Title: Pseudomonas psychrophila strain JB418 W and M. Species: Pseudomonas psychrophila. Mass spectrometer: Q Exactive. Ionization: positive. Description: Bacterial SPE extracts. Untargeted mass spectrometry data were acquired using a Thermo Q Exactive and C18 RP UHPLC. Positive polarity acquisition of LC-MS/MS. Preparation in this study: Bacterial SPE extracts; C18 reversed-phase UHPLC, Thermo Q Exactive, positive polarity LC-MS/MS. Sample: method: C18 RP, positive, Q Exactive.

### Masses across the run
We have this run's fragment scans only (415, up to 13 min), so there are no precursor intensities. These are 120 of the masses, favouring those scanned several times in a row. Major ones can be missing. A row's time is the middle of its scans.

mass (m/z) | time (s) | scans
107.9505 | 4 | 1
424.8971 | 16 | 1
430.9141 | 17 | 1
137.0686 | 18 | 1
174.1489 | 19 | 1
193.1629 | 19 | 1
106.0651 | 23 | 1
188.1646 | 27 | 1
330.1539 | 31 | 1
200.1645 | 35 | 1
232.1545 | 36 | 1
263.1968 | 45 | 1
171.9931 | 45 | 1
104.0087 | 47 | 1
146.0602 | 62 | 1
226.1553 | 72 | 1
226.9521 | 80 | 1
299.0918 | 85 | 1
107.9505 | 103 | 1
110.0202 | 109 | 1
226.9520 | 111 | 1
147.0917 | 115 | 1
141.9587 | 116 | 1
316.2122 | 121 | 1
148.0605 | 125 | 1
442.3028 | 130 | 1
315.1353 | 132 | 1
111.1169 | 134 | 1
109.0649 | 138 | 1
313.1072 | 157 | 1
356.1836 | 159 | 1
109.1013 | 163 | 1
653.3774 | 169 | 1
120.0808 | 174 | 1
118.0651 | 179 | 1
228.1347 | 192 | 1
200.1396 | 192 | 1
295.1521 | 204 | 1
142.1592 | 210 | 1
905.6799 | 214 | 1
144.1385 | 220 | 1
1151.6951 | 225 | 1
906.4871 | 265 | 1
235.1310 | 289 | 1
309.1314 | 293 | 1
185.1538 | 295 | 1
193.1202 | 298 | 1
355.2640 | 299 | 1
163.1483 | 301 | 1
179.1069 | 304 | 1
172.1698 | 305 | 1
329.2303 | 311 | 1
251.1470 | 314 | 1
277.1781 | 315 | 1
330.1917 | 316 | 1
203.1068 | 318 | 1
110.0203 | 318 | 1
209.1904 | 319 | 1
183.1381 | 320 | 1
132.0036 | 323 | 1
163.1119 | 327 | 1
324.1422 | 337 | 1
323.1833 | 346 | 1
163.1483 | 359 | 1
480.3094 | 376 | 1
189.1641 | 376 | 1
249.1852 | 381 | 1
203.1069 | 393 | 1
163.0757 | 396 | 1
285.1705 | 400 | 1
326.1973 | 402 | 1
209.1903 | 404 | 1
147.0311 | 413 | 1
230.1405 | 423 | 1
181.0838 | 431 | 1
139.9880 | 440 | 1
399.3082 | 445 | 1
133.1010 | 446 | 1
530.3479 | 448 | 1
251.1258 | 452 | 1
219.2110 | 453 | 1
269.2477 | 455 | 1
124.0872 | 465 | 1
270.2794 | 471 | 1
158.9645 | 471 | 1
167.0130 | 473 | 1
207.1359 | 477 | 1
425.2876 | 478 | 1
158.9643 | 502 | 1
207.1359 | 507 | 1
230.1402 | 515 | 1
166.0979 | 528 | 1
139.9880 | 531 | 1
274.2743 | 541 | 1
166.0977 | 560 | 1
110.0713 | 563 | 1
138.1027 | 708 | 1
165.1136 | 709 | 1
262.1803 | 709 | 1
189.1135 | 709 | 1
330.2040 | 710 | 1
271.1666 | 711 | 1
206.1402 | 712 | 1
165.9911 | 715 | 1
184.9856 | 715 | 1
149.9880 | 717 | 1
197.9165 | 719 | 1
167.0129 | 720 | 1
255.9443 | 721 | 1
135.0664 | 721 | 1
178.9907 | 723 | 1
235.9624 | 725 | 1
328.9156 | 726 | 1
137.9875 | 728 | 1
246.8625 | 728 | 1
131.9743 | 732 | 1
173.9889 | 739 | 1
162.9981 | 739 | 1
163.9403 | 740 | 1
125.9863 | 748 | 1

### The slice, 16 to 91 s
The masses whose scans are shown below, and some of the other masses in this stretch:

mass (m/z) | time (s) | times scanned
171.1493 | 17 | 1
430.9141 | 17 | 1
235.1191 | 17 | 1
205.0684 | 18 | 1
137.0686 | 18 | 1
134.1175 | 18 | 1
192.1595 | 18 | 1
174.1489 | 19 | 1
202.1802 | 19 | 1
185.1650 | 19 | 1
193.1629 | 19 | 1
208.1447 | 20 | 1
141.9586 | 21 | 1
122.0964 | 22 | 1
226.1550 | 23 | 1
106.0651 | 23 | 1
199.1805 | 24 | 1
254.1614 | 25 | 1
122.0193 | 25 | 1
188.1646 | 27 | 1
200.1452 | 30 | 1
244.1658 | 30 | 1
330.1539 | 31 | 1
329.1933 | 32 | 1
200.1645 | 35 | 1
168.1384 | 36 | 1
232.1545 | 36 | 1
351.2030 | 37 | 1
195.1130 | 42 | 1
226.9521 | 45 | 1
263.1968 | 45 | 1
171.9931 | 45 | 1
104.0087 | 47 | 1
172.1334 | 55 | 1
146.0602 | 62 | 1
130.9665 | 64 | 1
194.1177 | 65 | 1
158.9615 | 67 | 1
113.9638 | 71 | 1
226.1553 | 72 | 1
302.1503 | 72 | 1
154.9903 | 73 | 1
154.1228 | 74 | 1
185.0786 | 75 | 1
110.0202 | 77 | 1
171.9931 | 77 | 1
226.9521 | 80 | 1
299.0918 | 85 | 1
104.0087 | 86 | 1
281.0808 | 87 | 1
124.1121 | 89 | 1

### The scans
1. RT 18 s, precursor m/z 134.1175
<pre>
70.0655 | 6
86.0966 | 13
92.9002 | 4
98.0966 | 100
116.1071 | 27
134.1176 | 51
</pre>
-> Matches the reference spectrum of Diisopropanolamine. Formula C6H15NO2, ion [M+H]+, structure CC(O)CNCC(C)O.
Peaks: 134.1176 = C6H16NO2+ (precursor) | 116.1071 = C6H14NO+ | 98.0966 = C6H12N+ | 70.0655 = C4H8N+

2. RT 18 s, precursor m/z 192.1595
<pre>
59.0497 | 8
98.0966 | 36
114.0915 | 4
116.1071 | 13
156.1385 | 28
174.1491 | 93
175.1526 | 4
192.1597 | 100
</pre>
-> [M+H]+ of Triisopropanolamine (C9H21NO3); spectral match. CC(O)CN(CC(C)O)CC(C)O Isomers are not excluded.
Peaks: 192.1597 = C9H22NO3+ (precursor) | 174.1491 = C9H20NO2+ | 156.1385 = C9H18NO+ | 116.1071 = C6H14NO+ | 114.0915 = C6H12NO+ | 98.0966 = C6H12N+ | 59.0497 = C3H7O+

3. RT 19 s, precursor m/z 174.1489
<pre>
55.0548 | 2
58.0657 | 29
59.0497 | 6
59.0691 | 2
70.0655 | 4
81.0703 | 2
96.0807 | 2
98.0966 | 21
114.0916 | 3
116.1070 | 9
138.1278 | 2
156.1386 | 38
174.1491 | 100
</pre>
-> Comes out with scan 2, and together they fit one molecule, C9H21NO3, as [M+H]+ there and [M+H-H2O]+ here. So this ion is probably C9H20NO2+.
Peaks: 174.1491 = C9H20NO2+ (precursor) | 156.1386 = C9H18NO+ | 138.1278 = C9H16N+ | 116.1070 = C6H14NO+ | 114.0916 = C6H12NO+ | 98.0966 = C6H12N+ | 96.0807 = C6H10N+ | 81.0703 = C6H9+ | 70.0655 = C4H8N+ | 59.0497 = C3H7O+ | 58.0657 = C3H8N+ | 55.0548 = C4H7+

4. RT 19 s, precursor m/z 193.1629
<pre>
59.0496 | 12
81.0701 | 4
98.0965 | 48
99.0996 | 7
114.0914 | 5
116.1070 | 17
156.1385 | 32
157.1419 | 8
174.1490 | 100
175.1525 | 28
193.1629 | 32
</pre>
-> [M+H]+ of C9H21NO3, probably Triisopropanolamine, CC(O)CN(CC(C)O)CC(C)O. (p = 0.82) Likely class: Organonitrogen compounds. The selected precursor is its M+1 isotope peak.

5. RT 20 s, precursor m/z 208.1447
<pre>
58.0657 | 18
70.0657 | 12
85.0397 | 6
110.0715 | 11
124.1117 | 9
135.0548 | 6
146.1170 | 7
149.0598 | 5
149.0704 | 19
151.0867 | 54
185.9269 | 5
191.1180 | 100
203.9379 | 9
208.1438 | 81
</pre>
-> Ion formula C11H18N3O+; adduct and structure open. (p = 0.99).
Peaks: 208.1438 = C11H18N3O+ (precursor) | 191.1180 = C11H15N2O+ | 151.0867 = C8H11N2O+ | 149.0704 = C8H9N2O+ | 135.0548 = C7H7N2O+ | 124.1117 = C8H14N+ | 110.0715 = C5H8N3+ | 85.0397 = C3H5N2O+ | 70.0657 = C4H8N+ | 58.0657 = C3H8N+

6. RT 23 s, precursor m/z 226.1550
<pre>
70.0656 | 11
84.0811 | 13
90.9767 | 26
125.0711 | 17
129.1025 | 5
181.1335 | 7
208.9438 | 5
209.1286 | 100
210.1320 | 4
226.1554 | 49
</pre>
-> Likely formula C11H19N3O2 ([M+H]+, ion C11H20N3O2+). (p = 0.87).
Peaks: 226.1554 = C11H20N3O2+ (precursor) | 209.1286 = C11H17N2O2+ | 181.1335 = C10H17N2O+ | 129.1025 = C6H13N2O+ | 125.0711 = C6H9N2O+ | 84.0811 = C5H10N+ | 70.0656 = C4H8N+
Structure candidates for C11H19N3O2 [M+H]+, most likely first: NCCCCC1NC(=O)C2CCCN2C1=O, p=0.19 | other, p=0.81

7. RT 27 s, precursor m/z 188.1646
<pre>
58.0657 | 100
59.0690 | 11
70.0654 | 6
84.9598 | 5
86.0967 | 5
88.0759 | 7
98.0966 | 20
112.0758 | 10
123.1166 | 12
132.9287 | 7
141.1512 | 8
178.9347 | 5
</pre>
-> Ion formula C10H22NO2+; adduct and structure open. (p = 0.98).
Peaks: 123.1166 = C9H15+ | 98.0966 = C6H12N+ | 88.0759 = C4H10NO+ | 86.0967 = C5H12N+ | 70.0654 = C4H8N+ | 58.0657 = C3H8N+

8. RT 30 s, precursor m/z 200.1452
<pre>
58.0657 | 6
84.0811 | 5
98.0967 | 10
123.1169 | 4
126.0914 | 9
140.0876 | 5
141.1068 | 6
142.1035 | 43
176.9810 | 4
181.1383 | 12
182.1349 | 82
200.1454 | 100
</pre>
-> Neutral losses: H2O to 182.1349. Fragments with one fitting formula: 98.0967 C6H12N+, 84.0811 C5H10N+. No formula scored well. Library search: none.

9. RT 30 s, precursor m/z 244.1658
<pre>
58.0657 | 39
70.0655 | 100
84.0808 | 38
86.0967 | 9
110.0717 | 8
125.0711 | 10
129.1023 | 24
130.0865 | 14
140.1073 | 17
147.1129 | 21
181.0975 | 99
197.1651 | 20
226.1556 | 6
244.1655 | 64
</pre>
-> Likely formula C11H21N3O3 ([M+H]+, ion C11H22N3O3+). (p = 0.96). Likely class: Carboxylic acids and derivatives.
Peaks: 244.1655 = C11H22N3O3+ (precursor) | 226.1556 = C11H20N3O2+ | 181.0975 = C9H13N2O2+ | 147.1129 = C6H15N2O2+ | 140.1073 = C8H14NO+ | 130.0865 = C6H12NO2+ | 129.1023 = C6H13N2O+ | 125.0711 = C6H9N2O+ | 110.0717 = C5H8N3+ | 86.0967 = C5H12N+ | 84.0808 = C5H10N+ | 70.0655 = C4H8N+ | 58.0657 = C3H8N+
Structure candidates for C11H21N3O3 [M+H]+, most likely first: prolyllysine, NCCCCC(NC(=O)C1CCCN1)C(=O)O, p=0.45 | other, p=0.55

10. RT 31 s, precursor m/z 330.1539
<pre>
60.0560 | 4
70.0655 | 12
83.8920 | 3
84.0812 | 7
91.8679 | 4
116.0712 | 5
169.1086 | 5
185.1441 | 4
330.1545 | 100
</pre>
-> Likely formula C14H21N5O3 ([M+Na]+, ion C14H21N5NaO3+). This ion alone may not settle the call. (p = 0.76).
Peaks: 330.1545 = C14H21N5NaO3+ (precursor) | 169.1086 = C7H13N4O+ | 116.0712 = C5H10NO2+ | 84.0812 = C5H10N+ | 70.0655 = C4H8N+

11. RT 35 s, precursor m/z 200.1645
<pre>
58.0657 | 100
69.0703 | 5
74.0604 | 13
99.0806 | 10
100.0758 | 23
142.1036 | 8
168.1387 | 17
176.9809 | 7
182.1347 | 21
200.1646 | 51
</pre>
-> Ion formula C11H22NO2+; adduct and structure open. (p = 0.99).
Peaks: 200.1646 = C11H22NO2+ (precursor) | 168.1387 = C10H18NO+ | 100.0758 = C5H10NO+ | 99.0806 = C6H11O+ | 74.0604 = C3H8NO+ | 69.0703 = C5H9+ | 58.0657 = C3H8N+

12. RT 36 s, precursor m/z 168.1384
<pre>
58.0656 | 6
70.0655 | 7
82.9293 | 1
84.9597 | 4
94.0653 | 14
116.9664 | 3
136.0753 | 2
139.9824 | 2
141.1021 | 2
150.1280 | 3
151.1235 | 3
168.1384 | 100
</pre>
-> Ion formula C10H18NO+; adduct and structure open. (p = 0.99).
Peaks: 168.1384 = C10H18NO+ (precursor) | 150.1280 = C10H16N+ | 94.0653 = C6H8N+ | 70.0655 = C4H8N+ | 58.0656 = C3H8N+

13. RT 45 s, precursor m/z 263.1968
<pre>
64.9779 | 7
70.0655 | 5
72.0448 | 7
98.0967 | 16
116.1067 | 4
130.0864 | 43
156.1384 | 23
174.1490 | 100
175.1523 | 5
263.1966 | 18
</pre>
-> Likely formula C12H26N2O4 ([M+H]+, ion C12H27N2O4+). (p = 0.97).
Peaks: 263.1966 = C12H27N2O4+ (precursor) | 174.1490 = C9H20NO2+ | 156.1384 = C9H18NO+ | 130.0864 = C6H12NO2+ | 116.1067 = C6H14NO+ | 98.0967 = C6H12N+ | 72.0448 = C3H6NO+ | 70.0655 = C4H8N+

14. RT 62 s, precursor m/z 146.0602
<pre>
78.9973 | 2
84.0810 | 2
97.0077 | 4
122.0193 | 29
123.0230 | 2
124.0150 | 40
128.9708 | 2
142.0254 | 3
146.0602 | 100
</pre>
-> Ion formula C9H8NO+; adduct and structure open.

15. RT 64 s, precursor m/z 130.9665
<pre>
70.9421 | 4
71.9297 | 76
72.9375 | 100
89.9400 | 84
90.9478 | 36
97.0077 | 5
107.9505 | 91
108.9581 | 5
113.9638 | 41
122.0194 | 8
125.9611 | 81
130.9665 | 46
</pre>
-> Likely inorganic or metal-containing ion. (p = 0.80)

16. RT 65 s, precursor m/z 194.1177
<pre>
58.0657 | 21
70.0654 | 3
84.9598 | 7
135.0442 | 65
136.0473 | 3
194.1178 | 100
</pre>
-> Tentatively (4-carboxyphenyl)methyl-trimethylazanium, C[N+](C)(C)Cc1ccc(C(=O)O)cc1 (C11H16NO2, [M]+). (p = 0.57).
Peaks: 194.1178 = C11H16NO2+ (precursor) | 135.0442 = C8H7O2+ | 70.0654 = C4H8N+ | 58.0657 = C3H8N+
Structure candidates for C11H16NO2 [M]+, most likely first: (4-carboxyphenyl)methyl-trimethylazanium, C[N+](C)(C)Cc1ccc(C(=O)O)cc1, p=0.57 | (3-carboxyphenyl)methyl-trimethylazanium, C[N+](C)(C)Cc1cccc(C(=O)O)c1, p=0.06 | other, p=0.37

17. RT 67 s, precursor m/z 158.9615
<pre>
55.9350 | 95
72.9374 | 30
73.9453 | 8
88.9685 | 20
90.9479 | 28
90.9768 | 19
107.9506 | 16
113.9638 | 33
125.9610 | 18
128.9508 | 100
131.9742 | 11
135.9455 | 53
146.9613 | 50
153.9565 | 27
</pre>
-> Likely salt cluster ion. (p = 0.80)

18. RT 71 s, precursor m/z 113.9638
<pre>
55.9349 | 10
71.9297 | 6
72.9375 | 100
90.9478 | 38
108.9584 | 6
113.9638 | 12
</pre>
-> Likely inorganic or metal-containing ion. (p = 0.80)

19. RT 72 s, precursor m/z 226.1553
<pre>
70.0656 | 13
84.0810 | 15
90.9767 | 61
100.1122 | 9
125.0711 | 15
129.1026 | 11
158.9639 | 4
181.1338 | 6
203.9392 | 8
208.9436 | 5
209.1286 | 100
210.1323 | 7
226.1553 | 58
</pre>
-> Likely formula C11H19N3O2 ([M+H]+, ion C11H20N3O2+). (p = 0.87).
Peaks: 226.1553 = C11H20N3O2+ (precursor) | 209.1286 = C11H17N2O2+ | 181.1338 = C10H17N2O+ | 129.1026 = C6H13N2O+ | 125.0711 = C6H9N2O+ | 100.1122 = C6H14N+ | 84.0810 = C5H10N+ | 70.0656 = C4H8N+
Structure candidates for C11H19N3O2 [M+H]+, most likely first: NCCCCC1NC(=O)C2CCCN2C1=O, p=0.19 | other, p=0.81

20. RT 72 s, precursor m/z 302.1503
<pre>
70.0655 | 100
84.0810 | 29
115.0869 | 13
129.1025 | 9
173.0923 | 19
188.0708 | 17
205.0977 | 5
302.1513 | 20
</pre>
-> [M+H]+ of C16H19N3O3; a weak lead is prolyltryptophan, O=C(O)C(Cc1c[nH]c2ccccc12)NC(=O)C1CCCN1 or something close to it. (p = 0.67). Likely class: Carboxylic acids and derivatives.
Peaks: 302.1513 = C16H20N3O3+ (precursor) | 205.0977 = C11H13N2O2+ | 188.0708 = C11H10NO2+ | 173.0923 = C7H13N2O3+ | 129.1025 = C6H13N2O+ | 115.0869 = C5H11N2O+ | 84.0810 = C5H10N+ | 70.0655 = C4H8N+

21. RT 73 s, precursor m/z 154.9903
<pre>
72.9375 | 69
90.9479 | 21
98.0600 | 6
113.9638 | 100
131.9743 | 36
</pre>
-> Likely inorganic or metal-containing ion. (p = 0.80)

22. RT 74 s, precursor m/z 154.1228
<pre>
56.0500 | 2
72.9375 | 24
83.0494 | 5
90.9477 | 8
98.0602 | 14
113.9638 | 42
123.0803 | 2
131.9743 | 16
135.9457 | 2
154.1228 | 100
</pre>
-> Ion formula C9H16NO+; adduct and structure open.

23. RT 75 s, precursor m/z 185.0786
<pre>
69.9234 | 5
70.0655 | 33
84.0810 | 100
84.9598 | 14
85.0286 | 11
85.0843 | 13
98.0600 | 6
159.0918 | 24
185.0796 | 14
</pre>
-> No formula scored well. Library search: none.

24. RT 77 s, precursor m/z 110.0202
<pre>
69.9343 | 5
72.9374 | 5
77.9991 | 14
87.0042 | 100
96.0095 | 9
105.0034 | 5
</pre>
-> Likely inorganic or metal-containing ion. (p = 0.92)

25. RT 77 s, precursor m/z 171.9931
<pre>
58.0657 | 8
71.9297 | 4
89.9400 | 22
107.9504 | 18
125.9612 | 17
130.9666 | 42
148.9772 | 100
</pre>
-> Likely inorganic or metal-containing ion. (p = 0.80)

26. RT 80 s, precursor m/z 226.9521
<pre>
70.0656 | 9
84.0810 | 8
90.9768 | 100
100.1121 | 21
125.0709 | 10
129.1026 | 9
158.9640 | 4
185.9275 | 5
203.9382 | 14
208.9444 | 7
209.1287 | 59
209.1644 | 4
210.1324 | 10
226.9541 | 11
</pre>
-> Likely salt cluster ion. (p = 0.94)

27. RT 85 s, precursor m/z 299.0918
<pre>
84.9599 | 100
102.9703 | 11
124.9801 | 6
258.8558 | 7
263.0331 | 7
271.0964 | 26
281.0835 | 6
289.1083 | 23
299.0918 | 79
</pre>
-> Probably not a sample metabolite as such: calcium adduct ion, CaC11H19N2O5+. (p = 0.66)

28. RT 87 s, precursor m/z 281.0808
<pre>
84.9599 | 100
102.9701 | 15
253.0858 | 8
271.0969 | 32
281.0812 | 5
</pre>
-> Probably not a sample metabolite as such: calcium adduct ion, CaC11H17N2O4+. (p = 0.61)

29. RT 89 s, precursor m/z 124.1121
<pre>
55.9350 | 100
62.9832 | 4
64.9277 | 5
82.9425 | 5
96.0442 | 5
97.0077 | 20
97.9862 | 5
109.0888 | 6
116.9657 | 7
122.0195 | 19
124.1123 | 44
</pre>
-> Best ion formula, uncertain: C8H14N+. Possibly formed in the source.

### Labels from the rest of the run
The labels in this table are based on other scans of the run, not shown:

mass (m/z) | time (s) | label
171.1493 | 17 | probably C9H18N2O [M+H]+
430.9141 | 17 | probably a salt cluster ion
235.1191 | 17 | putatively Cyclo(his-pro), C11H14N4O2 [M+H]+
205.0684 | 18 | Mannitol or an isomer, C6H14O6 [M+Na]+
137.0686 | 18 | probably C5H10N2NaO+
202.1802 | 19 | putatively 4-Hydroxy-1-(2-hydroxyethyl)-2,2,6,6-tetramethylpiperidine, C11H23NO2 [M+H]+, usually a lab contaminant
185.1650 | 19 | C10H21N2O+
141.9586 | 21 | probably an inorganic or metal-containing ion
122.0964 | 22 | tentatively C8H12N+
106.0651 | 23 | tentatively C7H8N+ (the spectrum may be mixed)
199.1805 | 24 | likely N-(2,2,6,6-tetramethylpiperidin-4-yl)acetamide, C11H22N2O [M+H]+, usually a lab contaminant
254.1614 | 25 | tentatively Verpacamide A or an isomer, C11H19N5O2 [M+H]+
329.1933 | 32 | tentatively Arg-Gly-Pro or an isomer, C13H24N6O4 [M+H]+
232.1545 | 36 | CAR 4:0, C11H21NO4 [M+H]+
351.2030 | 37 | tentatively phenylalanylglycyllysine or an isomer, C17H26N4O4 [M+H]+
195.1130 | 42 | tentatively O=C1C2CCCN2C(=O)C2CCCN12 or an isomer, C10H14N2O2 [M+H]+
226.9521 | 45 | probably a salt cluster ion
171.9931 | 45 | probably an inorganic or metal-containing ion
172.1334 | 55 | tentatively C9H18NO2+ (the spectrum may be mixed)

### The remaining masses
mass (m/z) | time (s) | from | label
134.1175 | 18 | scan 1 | putatively Diisopropanolamine, C6H15NO2 [M+H]+, usually a lab contaminant
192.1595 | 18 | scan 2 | putatively Triisopropanolamine, C9H21NO3 [M+H]+, usually a lab contaminant
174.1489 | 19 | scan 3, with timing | probably [M+H-H2O]+ of the molecule that gives 192.1595 (putatively Triisopropanolamine), usually a lab contaminant
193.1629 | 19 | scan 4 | perhaps an isotope peak of C9H22NO3+
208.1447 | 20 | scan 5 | C11H18N3O+
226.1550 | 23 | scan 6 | probably C11H19N3O2 [M+H]+
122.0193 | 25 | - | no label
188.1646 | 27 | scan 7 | C10H22NO2+
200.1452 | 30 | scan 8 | no label
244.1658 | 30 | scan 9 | probably C11H21N3O3 [M+H]+
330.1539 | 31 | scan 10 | probably C14H21N5O3 [M+Na]+
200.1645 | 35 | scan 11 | C11H22NO2+
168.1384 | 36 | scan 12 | C10H18NO+
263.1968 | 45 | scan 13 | probably C12H26N2O4 [M+H]+
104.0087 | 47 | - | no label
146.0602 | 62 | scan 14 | probably C9H8NO+
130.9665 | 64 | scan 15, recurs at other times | probably an inorganic or metal-containing ion (perhaps background, or a peak's tail)
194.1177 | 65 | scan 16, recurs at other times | tentatively (4-carboxyphenyl)methyl-trimethylazanium, C11H16NO2 [M]+, usually a lab contaminant (perhaps background, or a peak's tail)
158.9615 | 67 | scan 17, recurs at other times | probably a salt cluster ion (perhaps background, or a peak's tail)
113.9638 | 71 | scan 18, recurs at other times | probably an inorganic or metal-containing ion (perhaps background, or a peak's tail)
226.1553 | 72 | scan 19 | probably C11H19N3O2 [M+H]+
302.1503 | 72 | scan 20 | tentatively prolyltryptophan or an isomer, C16H19N3O3 [M+H]+
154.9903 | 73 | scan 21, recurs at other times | probably an inorganic or metal-containing ion (perhaps background, or a peak's tail)
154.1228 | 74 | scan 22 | probably C9H16NO+
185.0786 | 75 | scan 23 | no label
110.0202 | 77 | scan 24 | probably an inorganic or metal-containing ion
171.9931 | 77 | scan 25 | probably an inorganic or metal-containing ion
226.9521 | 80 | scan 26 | probably a salt cluster ion
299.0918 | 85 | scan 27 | probably a calcium adduct ion
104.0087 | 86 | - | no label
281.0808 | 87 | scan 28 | probably a calcium adduct ion
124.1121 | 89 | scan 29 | tentatively C8H14N+

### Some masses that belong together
- At 18 s, 2 masses probably come from one molecule, putatively Triisopropanolamine (C9H21NO3), usually a lab contaminant: 192.1595 [M+H]+ and 174.1489 [M+H-H2O]+.